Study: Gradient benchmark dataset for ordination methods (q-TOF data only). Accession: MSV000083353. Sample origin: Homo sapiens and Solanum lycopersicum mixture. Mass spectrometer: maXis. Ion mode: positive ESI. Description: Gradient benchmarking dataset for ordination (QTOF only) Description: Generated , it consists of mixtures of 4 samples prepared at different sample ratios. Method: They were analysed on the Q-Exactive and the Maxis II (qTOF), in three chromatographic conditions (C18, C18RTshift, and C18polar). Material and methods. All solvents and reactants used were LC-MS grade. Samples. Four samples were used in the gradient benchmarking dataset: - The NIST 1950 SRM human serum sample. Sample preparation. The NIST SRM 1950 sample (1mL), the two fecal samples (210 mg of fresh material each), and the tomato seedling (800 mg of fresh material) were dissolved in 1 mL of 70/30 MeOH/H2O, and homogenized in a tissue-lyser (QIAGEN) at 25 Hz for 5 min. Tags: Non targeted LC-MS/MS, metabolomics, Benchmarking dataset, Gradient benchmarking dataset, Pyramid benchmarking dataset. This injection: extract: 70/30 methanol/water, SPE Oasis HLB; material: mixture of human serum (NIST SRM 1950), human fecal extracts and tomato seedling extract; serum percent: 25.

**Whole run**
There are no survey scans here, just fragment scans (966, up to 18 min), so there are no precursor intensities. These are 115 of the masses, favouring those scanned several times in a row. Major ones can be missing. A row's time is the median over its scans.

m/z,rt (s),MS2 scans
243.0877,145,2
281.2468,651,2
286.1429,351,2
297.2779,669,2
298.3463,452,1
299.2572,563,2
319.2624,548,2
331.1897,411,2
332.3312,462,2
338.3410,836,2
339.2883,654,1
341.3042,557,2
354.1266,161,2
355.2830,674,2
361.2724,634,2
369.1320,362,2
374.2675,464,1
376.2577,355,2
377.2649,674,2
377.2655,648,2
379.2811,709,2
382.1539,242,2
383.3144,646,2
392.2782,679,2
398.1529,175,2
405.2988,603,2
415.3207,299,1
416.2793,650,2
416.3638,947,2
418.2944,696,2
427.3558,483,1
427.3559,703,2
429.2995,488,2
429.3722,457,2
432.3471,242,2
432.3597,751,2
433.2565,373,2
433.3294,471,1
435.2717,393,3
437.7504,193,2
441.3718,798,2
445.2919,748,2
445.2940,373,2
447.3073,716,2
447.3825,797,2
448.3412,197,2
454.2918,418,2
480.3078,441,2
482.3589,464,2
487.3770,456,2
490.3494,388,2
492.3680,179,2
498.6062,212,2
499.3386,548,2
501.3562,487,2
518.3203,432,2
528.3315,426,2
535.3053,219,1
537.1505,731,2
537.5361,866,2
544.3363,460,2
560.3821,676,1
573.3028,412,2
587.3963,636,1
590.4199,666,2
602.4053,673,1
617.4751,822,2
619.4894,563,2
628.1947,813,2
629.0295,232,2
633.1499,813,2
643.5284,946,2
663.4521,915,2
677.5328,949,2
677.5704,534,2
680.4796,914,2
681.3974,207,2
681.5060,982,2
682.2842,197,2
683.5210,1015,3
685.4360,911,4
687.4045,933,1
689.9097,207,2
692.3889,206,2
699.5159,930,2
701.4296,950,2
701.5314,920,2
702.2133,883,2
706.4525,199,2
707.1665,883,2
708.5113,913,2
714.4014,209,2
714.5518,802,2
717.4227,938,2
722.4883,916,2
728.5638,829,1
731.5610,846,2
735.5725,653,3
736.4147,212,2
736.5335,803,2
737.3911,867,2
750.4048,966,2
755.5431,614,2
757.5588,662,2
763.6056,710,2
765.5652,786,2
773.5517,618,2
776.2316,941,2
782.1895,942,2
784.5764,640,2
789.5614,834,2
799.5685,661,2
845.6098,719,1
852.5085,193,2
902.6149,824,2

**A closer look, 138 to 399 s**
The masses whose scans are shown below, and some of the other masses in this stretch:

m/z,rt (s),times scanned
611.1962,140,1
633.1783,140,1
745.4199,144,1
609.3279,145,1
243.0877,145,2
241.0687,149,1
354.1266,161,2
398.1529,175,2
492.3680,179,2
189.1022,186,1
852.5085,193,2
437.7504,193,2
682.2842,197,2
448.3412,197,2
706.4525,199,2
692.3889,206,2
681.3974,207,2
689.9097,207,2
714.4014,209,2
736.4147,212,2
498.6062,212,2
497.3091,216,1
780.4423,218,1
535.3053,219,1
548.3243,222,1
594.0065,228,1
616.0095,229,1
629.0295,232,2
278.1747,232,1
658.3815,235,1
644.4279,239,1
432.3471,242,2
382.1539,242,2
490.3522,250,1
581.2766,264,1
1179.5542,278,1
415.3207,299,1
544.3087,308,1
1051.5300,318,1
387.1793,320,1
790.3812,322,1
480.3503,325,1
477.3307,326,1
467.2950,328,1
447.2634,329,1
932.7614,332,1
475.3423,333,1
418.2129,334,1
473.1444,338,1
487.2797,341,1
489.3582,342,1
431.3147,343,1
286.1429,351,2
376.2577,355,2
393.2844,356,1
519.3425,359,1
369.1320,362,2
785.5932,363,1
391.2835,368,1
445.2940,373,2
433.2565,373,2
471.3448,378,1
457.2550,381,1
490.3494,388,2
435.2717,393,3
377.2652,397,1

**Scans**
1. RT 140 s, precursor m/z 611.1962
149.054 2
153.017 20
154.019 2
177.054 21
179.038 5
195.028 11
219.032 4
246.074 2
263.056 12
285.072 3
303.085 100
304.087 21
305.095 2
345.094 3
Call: Neohesperidin, C28H34O15, [M+H]+, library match (level 2). SMILES COc1ccc(C2CC(=O)c3c(O)cc(OC4OC(CO)C(O)C(O)C4OC4OC(C)C(O)C(O)C4O)cc3O2)cc1O The isomer Hesperidin (COc1ccc(C2CC(=O)c3c(O)cc(OC4OC(COC5OC(C)C(O)C(O)C5O)C(O)C(O)C4O)cc3O2)cc1O) fits about as well. Compound class: Flavonoids.
Assigned peaks:
345.094: C18H17O7+
303.085: C16H15O6+
195.028: C9H7O5+
177.054: C10H9O3+
153.017: C7H5O4+

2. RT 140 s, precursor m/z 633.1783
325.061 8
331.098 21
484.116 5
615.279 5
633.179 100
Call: Comes out with scan 1, and the two masses fit one molecule, C28H34O15, as [M+H]+ there and [M+Na]+ here. Without that clue: [M+Na]+ of C28H34O15; probably Hesperidin, COc1ccc(C2CC(=O)c3c(O)cc(OC4OC(COC5OC(C)C(O)C(O)C5O)C(O)C(O)C4O)cc3O2)cc1O or a near isomer. (p = 0.81).
Possible structures for C28H34O15 [M+Na]+ (probability):
38% Hesperidin, COc1ccc(C2CC(=O)c3c(O)cc(OC4OC(COC5OC(C)C(O)C(O)C5O)C(O)C(O)C4O)cc3O2)cc1O
11% COc1ccc(C2CC(=O)c3c(O)cc(O)cc3O2)cc1OC1OC(COC2OC(C)C(O)C(O)C2O)C(O)C(O)C1O
6% COc1ccc(C2CC(=O)c3c(O)cc(OC4OC(C)C(O)C(O)C4OC4OC(CO)C(O)C(O)C4O)cc3O2)cc1O
5% Neohesperidin, COc1ccc(C2CC(=O)c3c(O)cc(OC4OC(CO)C(O)C(O)C4OC4OC(C)C(O)C(O)C4O)cc3O2)cc1O
40% something else
Assigned peaks:
633.179: C28H34NaO15+ (precursor)
484.116: C19H25NaO13+•
331.098: C12H20NaO9+

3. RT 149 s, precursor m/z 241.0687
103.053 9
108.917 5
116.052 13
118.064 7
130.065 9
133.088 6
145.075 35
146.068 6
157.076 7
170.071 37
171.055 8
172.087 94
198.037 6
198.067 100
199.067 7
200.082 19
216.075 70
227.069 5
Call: Fragments with one fitting formula: 118.064 C8H8N+. Formula: undetermined. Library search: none.

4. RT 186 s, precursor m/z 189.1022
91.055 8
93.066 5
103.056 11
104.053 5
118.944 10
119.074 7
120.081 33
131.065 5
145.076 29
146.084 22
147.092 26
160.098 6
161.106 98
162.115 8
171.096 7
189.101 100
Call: Ion formula C11H13N2O+; adduct and structure open. A better scan would help confirm this.

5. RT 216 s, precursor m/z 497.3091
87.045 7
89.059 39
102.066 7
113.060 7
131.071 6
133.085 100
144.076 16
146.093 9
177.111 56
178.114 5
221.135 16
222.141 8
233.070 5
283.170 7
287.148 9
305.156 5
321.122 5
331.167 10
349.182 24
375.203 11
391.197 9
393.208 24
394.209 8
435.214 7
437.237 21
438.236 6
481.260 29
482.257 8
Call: Fragments with one fitting formula: 144.076 C5H10N3O2+, 131.071 C6H11O3+, 113.060 C6H9O2+, 89.059 C4H9O2+, 87.045 C4H7O2+. Often a marker: 89.059 (polyethylene glycol unit); isomers are possible. Formula: undetermined. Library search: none.

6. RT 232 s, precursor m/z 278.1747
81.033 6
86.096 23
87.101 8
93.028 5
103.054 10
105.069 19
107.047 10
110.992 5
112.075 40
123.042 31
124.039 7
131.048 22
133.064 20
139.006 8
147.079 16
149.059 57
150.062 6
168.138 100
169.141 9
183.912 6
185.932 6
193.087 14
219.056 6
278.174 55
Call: Likely formula C16H23NO3 ([M+H]+, ion C16H24NO3+). (p = 0.78).
Possible structures for C16H23NO3 [M+H]+ (probability):
44% O=C(CCCCc1ccc(O)c(O)c1)N1CCCCC1
56% something else
Assigned peaks:
278.174: C16H24NO3+ (precursor)
168.138: C10H18NO+ loss of C6H6O2
149.059: C9H9O2+ loss of C7H15NO
133.064: C9H9O+ loss of C7H15NO2
131.048: C9H7O+ loss of C7H17NO2
124.039: C6H6NO2+ loss of C10H18O
112.075: C6H10NO+ loss of C10H14O2
103.054: C8H7+ loss of C8H17NO3
86.096: C5H12N+ loss of C11H12O3
81.033: C5H5O+ loss of C11H19NO2

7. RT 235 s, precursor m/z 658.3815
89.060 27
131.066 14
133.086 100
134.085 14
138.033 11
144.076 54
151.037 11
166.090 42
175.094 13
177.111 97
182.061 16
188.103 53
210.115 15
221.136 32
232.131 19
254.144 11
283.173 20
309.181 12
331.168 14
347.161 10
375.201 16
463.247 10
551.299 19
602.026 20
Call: Fragments with one fitting formula: 144.076 C5H10N3O2+, 133.086 C6H13O3+, 89.060 C4H9O2+. Often a marker: 133.086 (polyethylene glycol unit), 89.060 (polyethylene glycol unit); isomers are possible. Formula: undetermined. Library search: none.

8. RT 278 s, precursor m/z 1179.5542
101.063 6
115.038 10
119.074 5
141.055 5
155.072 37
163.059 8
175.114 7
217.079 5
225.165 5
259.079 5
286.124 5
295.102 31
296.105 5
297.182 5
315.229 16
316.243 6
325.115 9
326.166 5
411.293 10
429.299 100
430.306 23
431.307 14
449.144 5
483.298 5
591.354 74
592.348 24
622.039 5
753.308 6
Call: Fragments with one fitting formula: 141.055 C7H9O3+, 115.038 C5H7O3+. Formula: undetermined. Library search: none.

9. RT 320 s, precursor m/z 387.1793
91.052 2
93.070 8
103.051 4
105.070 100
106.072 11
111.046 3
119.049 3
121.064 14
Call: [M+H]+ of C22H26O6; a weak lead is Cc1ccc(C2OC3COC(c4ccc(C)cc4)OC3C(C(O)CO)O2)cc1 or something close to it. (p = 0.52).
Possible structures for C22H26O6 [M+H]+ (probability):
33% Cc1ccc(C2OC3COC(c4ccc(C)cc4)OC3C(C(O)CO)O2)cc1
5% Cc1ccc(C2OCC(C3OC(c4ccc(C)cc4)OC3C(O)CO)O2)cc1
4% Cc1ccc(C2OCC(C(O)C(O)C3COC(c4ccc(C)cc4)O3)O2)cc1
58% something else
Assigned peaks:
121.064: C8H9O+
105.070: C8H9+
93.070: C7H9+

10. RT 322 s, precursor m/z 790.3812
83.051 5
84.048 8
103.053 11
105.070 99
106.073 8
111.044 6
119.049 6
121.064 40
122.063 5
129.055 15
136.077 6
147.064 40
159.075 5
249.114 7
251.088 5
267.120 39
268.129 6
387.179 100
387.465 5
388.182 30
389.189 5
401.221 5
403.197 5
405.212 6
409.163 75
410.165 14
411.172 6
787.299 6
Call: Likely formula C22H26O6 ([2M+NH4]+, ion C44H56NO12+). This ion alone may not settle the call. (p = 0.75).
Assigned peaks:
411.172: C31H23O+
409.163: C24H25O6+
405.212: C19H33O9+
403.197: C19H31O9+
389.189: C29H25O+
387.179: C22H27O6+
147.064: C6H11O4+
121.064: C8H9O+
119.049: C8H7O+
111.044: C6H7O2+
105.070: C8H9+
103.053: C8H7+

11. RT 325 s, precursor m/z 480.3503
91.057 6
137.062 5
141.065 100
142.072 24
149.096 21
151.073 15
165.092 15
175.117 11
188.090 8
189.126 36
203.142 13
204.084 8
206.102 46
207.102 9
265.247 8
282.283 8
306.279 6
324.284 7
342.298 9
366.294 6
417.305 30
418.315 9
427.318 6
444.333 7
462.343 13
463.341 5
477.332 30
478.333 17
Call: Fragments with one fitting formula: 149.096 C10H13O+, 141.065 C6H9N2O2+. Formula candidates: C20H46N7O6+, score 0.17. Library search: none.

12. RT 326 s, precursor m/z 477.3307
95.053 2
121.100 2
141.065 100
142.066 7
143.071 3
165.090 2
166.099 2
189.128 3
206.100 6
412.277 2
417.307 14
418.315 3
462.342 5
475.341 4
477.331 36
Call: Best ion formula, uncertain: C27H45N2O5+. A better scan would help confirm this. (p = 0.78).
Assigned peaks:
477.331: C27H45N2O5+ (precursor)
141.065: C6H9N2O2+

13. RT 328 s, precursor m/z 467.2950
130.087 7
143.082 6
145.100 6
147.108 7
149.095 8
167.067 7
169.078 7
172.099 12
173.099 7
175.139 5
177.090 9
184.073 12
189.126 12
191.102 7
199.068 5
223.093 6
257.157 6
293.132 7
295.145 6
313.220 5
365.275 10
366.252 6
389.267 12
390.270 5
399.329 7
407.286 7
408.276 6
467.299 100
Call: Best ion formula, uncertain: C22H45NO7P+. The selected precursor is its M+1 isotope peak.

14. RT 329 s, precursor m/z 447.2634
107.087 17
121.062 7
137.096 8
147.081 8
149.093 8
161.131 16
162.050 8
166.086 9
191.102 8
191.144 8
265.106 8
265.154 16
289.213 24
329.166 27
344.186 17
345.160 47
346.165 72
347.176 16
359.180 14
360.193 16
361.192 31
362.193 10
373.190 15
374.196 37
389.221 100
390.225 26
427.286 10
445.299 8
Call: Fragments with one fitting formula: 166.086 C9H12NO2+, 161.131 C12H17+, 137.096 C9H13O+. Formula: undetermined. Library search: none.

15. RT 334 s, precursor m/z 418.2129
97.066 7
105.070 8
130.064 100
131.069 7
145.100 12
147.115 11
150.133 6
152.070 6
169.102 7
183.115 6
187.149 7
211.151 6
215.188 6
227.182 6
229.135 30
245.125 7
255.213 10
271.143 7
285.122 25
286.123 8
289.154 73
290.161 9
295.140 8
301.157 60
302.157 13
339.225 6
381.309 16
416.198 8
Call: Likely formula C25H27N3O3 ([M+H]+, ion C25H28N3O3+). A better scan would help confirm this. (p = 0.81).
Assigned peaks:
289.154: C16H21N2O3+ loss of C9H7N
285.122: C16H17N2O3+ loss of C9H11N
271.143: C16H19N2O2+ loss of C9H9NO
152.070: C8H10NO2+
145.100: C11H13+
130.064: C9H8N+
105.070: C8H9+

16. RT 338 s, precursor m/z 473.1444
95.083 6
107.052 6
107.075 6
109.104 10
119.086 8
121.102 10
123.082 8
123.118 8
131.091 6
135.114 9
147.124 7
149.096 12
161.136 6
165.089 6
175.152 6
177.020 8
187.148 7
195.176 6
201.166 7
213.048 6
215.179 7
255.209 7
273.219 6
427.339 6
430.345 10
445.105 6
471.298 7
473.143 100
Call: Ion formula C22H27ClN2NaO6+; adduct and structure open. This ion alone may not settle the call.

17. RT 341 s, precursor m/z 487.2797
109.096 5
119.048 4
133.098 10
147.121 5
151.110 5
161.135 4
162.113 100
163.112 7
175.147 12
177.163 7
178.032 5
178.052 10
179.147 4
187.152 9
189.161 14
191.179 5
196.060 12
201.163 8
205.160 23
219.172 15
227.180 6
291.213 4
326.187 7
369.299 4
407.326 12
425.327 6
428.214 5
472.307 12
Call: Best ion formula, uncertain: C27H39N2O6+. (p = 0.55).
Assigned peaks:
201.163: C15H21+
196.060: C9H10NO4+
191.179: C14H23+
177.163: C13H21+
175.147: C13H19+
163.112: C11H15O+
162.113: C7H16NO3+
119.048: C8H7O+

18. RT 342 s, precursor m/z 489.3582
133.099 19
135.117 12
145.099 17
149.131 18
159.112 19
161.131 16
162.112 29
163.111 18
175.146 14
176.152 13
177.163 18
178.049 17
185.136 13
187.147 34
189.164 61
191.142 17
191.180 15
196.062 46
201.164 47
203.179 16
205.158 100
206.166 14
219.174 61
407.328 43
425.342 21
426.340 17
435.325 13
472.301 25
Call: [M+H]+ of C30H48O5; probably euscaphic acid, CC1CCC2(C(=O)O)CCC3(C)C(=CCC4C5(C)CC(O)C(O)C(C)(C)C5CCC43C)C2C1(C)O or a near isomer. (p = 0.88).
Possible structures for C30H48O5 [M+H]+ (probability):
23% euscaphic acid, CC1CCC2(C(=O)O)CCC3(C)C(=CCC4C5(C)CC(O)C(O)C(C)(C)C5CCC43C)C2C1(C)O
7% arjunic acid, CC1(C)CCC2(C(=O)O)CCC3(C)C(=CCC4C5(C)CC(O)C(O)C(C)(C)C5CCC43C)C2C1O
4% CC(C(=O)O)C1(O)CCC2C3=CCC4C5(C)CC(O)C(O)C(C)(C)C5CCC4(C)C3(C)CCC21C
4% CC1(C)CCC2(C(=O)O)CCC3(C)C(=CCC4C5(C)CC(O)C(O)C(C)(C)C5CCC43C)C2(O)C1
62% something else
Assigned peaks:
435.325: C30H43O2+ loss of 3 H2O
425.342: C29H45O2+ loss of CH2O2 + H2O
407.328: C29H43O+
219.174: C15H23O+
206.166: C14H22O+•
205.158: C14H21O+
203.179: C15H23+
201.164: C15H21+
191.180: C14H23+
191.142: C13H19O+
189.164: C14H21+
187.147: C14H19+
177.163: C13H21+
163.111: C11H15O+
161.131: C12H17+
135.117: C10H15+

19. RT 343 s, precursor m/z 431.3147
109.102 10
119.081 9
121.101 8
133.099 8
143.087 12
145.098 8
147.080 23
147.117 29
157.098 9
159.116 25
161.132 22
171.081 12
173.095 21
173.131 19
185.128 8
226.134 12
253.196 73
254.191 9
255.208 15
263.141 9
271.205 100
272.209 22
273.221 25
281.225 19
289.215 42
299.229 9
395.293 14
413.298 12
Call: Likely formula C27H42O4 ([M+H]+, ion C27H43O4+). (p = 0.85).
Assigned peaks:
395.293: C27H39O2+ loss of 2 H2O
289.215: C19H29O2+ loss of C8H14O2
281.225: C21H29+ loss of C6H14O4
273.221: C19H29O+ loss of C8H14O3
271.205: C19H27O+ loss of C8H16O3
226.134: C16H18O+•
173.131: C13H17+
173.095: C12H13O+
171.081: C12H11O+
161.132: C12H17+
159.116: C12H15+
147.117: C11H15+
147.080: C10H11O+
121.101: C9H13+

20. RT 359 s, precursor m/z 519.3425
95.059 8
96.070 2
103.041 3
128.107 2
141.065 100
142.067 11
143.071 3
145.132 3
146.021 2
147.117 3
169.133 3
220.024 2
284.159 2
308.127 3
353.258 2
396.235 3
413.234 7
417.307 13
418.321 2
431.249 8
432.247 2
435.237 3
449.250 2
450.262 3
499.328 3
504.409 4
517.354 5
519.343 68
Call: Fragments with one fitting formula: 141.065 C6H9N2O2+. Formula candidates: C29H47N2O6+, score 0.14. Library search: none.

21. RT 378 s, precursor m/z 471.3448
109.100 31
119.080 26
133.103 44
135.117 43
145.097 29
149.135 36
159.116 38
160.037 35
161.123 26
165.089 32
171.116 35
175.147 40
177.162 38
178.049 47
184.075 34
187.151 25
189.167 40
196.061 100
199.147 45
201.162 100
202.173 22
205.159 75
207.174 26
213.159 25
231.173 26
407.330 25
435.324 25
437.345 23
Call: Neutral losses: 2 H2O to 435.324. Fragments with one fitting formula: 171.116 C13H15+, 145.097 C6H13N2O2+, 135.117 C10H15+, 109.100 C8H13+. Formula: undetermined. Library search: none.

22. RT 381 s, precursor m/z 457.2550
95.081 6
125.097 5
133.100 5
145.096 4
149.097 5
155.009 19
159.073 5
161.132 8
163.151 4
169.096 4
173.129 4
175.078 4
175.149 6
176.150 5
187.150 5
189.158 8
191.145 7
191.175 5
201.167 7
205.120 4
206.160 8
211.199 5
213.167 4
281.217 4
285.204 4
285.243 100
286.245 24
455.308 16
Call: A weak lead: LPG 14:0, C20H41O9P, [M+H]+. (p = 0.53).
Assigned peaks:
285.243: C17H33O3+ loss of C3H9O6P
161.132: C12H17+
155.009: C3H8O5P+

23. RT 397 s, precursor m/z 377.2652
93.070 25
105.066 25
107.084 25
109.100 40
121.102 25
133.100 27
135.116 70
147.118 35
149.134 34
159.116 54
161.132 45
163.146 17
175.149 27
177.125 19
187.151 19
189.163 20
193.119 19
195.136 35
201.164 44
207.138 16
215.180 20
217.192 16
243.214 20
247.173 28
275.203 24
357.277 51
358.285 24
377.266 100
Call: Fragments with one fitting formula: 161.132 C12H17+, 159.116 C12H15+, 135.116 C10H15+, 133.100 C10H13+, 109.100 C8H13+, 93.070 C7H9+. Formula: undetermined. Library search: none.

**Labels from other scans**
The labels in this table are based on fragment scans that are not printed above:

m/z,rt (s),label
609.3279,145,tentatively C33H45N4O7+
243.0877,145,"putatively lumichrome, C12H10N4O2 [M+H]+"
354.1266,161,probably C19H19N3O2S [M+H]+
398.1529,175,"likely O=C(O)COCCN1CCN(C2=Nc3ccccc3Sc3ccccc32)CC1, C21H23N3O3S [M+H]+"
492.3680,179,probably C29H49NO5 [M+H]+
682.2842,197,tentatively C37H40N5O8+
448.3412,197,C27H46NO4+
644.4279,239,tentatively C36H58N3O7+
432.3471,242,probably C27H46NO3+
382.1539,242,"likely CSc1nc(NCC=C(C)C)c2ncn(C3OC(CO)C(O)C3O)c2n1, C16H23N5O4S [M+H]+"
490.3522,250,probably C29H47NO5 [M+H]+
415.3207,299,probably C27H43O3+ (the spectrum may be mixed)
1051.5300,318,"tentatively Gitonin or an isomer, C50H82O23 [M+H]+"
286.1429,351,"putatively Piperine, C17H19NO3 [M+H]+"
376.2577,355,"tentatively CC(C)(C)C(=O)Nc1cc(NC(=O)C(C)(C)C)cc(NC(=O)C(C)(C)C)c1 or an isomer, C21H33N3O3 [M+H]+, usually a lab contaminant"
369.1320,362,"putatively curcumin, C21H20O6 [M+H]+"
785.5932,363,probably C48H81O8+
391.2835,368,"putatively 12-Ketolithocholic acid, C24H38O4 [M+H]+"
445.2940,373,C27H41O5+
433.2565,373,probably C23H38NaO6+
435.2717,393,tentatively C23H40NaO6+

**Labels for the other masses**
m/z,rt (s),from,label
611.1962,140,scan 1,"putatively Neohesperidin or an isomer, C28H34O15 [M+H]+"
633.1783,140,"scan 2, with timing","likely Hesperidin or an isomer, C28H34O15 [M+Na]+, though it may just be [M+Na]+ of the molecule that gives 611.1962 (putatively Neohesperidin or an isomer)"
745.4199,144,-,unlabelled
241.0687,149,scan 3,unlabelled
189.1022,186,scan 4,probably C11H13N2O+
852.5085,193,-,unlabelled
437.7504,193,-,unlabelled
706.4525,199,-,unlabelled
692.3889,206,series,"probably a PEG-type polymer or detergent, in a series 44.026 Da apart in neutral mass"
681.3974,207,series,"probably a PEG-type polymer or detergent, in a series 44.026 Da apart in neutral mass"
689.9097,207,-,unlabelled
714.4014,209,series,"probably a PEG-type polymer or detergent, in a series 44.026 Da apart in neutral mass"
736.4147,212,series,"probably a PEG-type polymer or detergent, in a series 44.026 Da apart in neutral mass"
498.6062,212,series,"probably a PEG-type polymer or detergent, in a series 44.026 Da apart in neutral mass"
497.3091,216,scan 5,unlabelled
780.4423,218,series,"probably a PEG-type polymer or detergent, in a series 44.026 Da apart in neutral mass"
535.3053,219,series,"probably a PEG-type polymer or detergent, in a series 44.026 Da apart in neutral mass"
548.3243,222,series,"probably a PEG-type polymer or detergent, in a series 44.026 Da apart in neutral mass"
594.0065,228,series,"probably a PEG-type polymer or detergent, in a series 44.026 Da apart in neutral mass"
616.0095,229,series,"probably a PEG-type polymer or detergent, in a series 44.026 Da apart in neutral mass"
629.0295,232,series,"probably a PEG-type polymer or detergent, in a series 44.026 Da apart in neutral mass"
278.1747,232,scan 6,probably C16H23NO3 [M+H]+
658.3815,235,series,"probably a PEG-type polymer or detergent, in a series 44.026 Da apart in neutral mass"
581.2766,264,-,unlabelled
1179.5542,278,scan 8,unlabelled
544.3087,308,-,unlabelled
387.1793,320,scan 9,"tentatively Cc1ccc(C2OC3COC(c4ccc(C)cc4)OC3C(C(O)CO)O2)cc1 or an isomer, C22H26O6 [M+H]+"
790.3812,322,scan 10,probably C22H26O6 [2M+NH4]+
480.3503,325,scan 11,unlabelled
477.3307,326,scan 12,tentatively C27H45N2O5+
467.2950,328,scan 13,perhaps an isotope peak of C22H45NO7P+
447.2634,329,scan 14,unlabelled
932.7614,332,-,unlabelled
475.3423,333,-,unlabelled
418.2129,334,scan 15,probably C25H27N3O3 [M+H]+
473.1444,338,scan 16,probably C22H27ClN2NaO6+
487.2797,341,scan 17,tentatively C27H39N2O6+
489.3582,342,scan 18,"likely euscaphic acid or an isomer, C30H48O5 [M+H]+"
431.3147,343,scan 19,probably C27H42O4 [M+H]+
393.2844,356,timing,"probably [M+NH4]+ of the molecule that gives 376.2577 (C21H33N3O3), usually a lab contaminant"
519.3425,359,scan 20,unlabelled
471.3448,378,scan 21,unlabelled
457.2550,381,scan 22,"tentatively LPG 14:0, C20H41O9P [M+H]+"
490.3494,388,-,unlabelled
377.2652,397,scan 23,unlabelled

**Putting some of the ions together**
- At 355 s, 2 masses probably come from one molecule, tentatively CC(C)(C)C(=O)Nc1cc(NC(=O)C(C)(C)C)cc(NC(=O)C(C)(C)C)c1 or an isomer (C21H33N3O3), usually a lab contaminant: 376.2577 [M+H]+ and 393.2844 [M+NH4]+.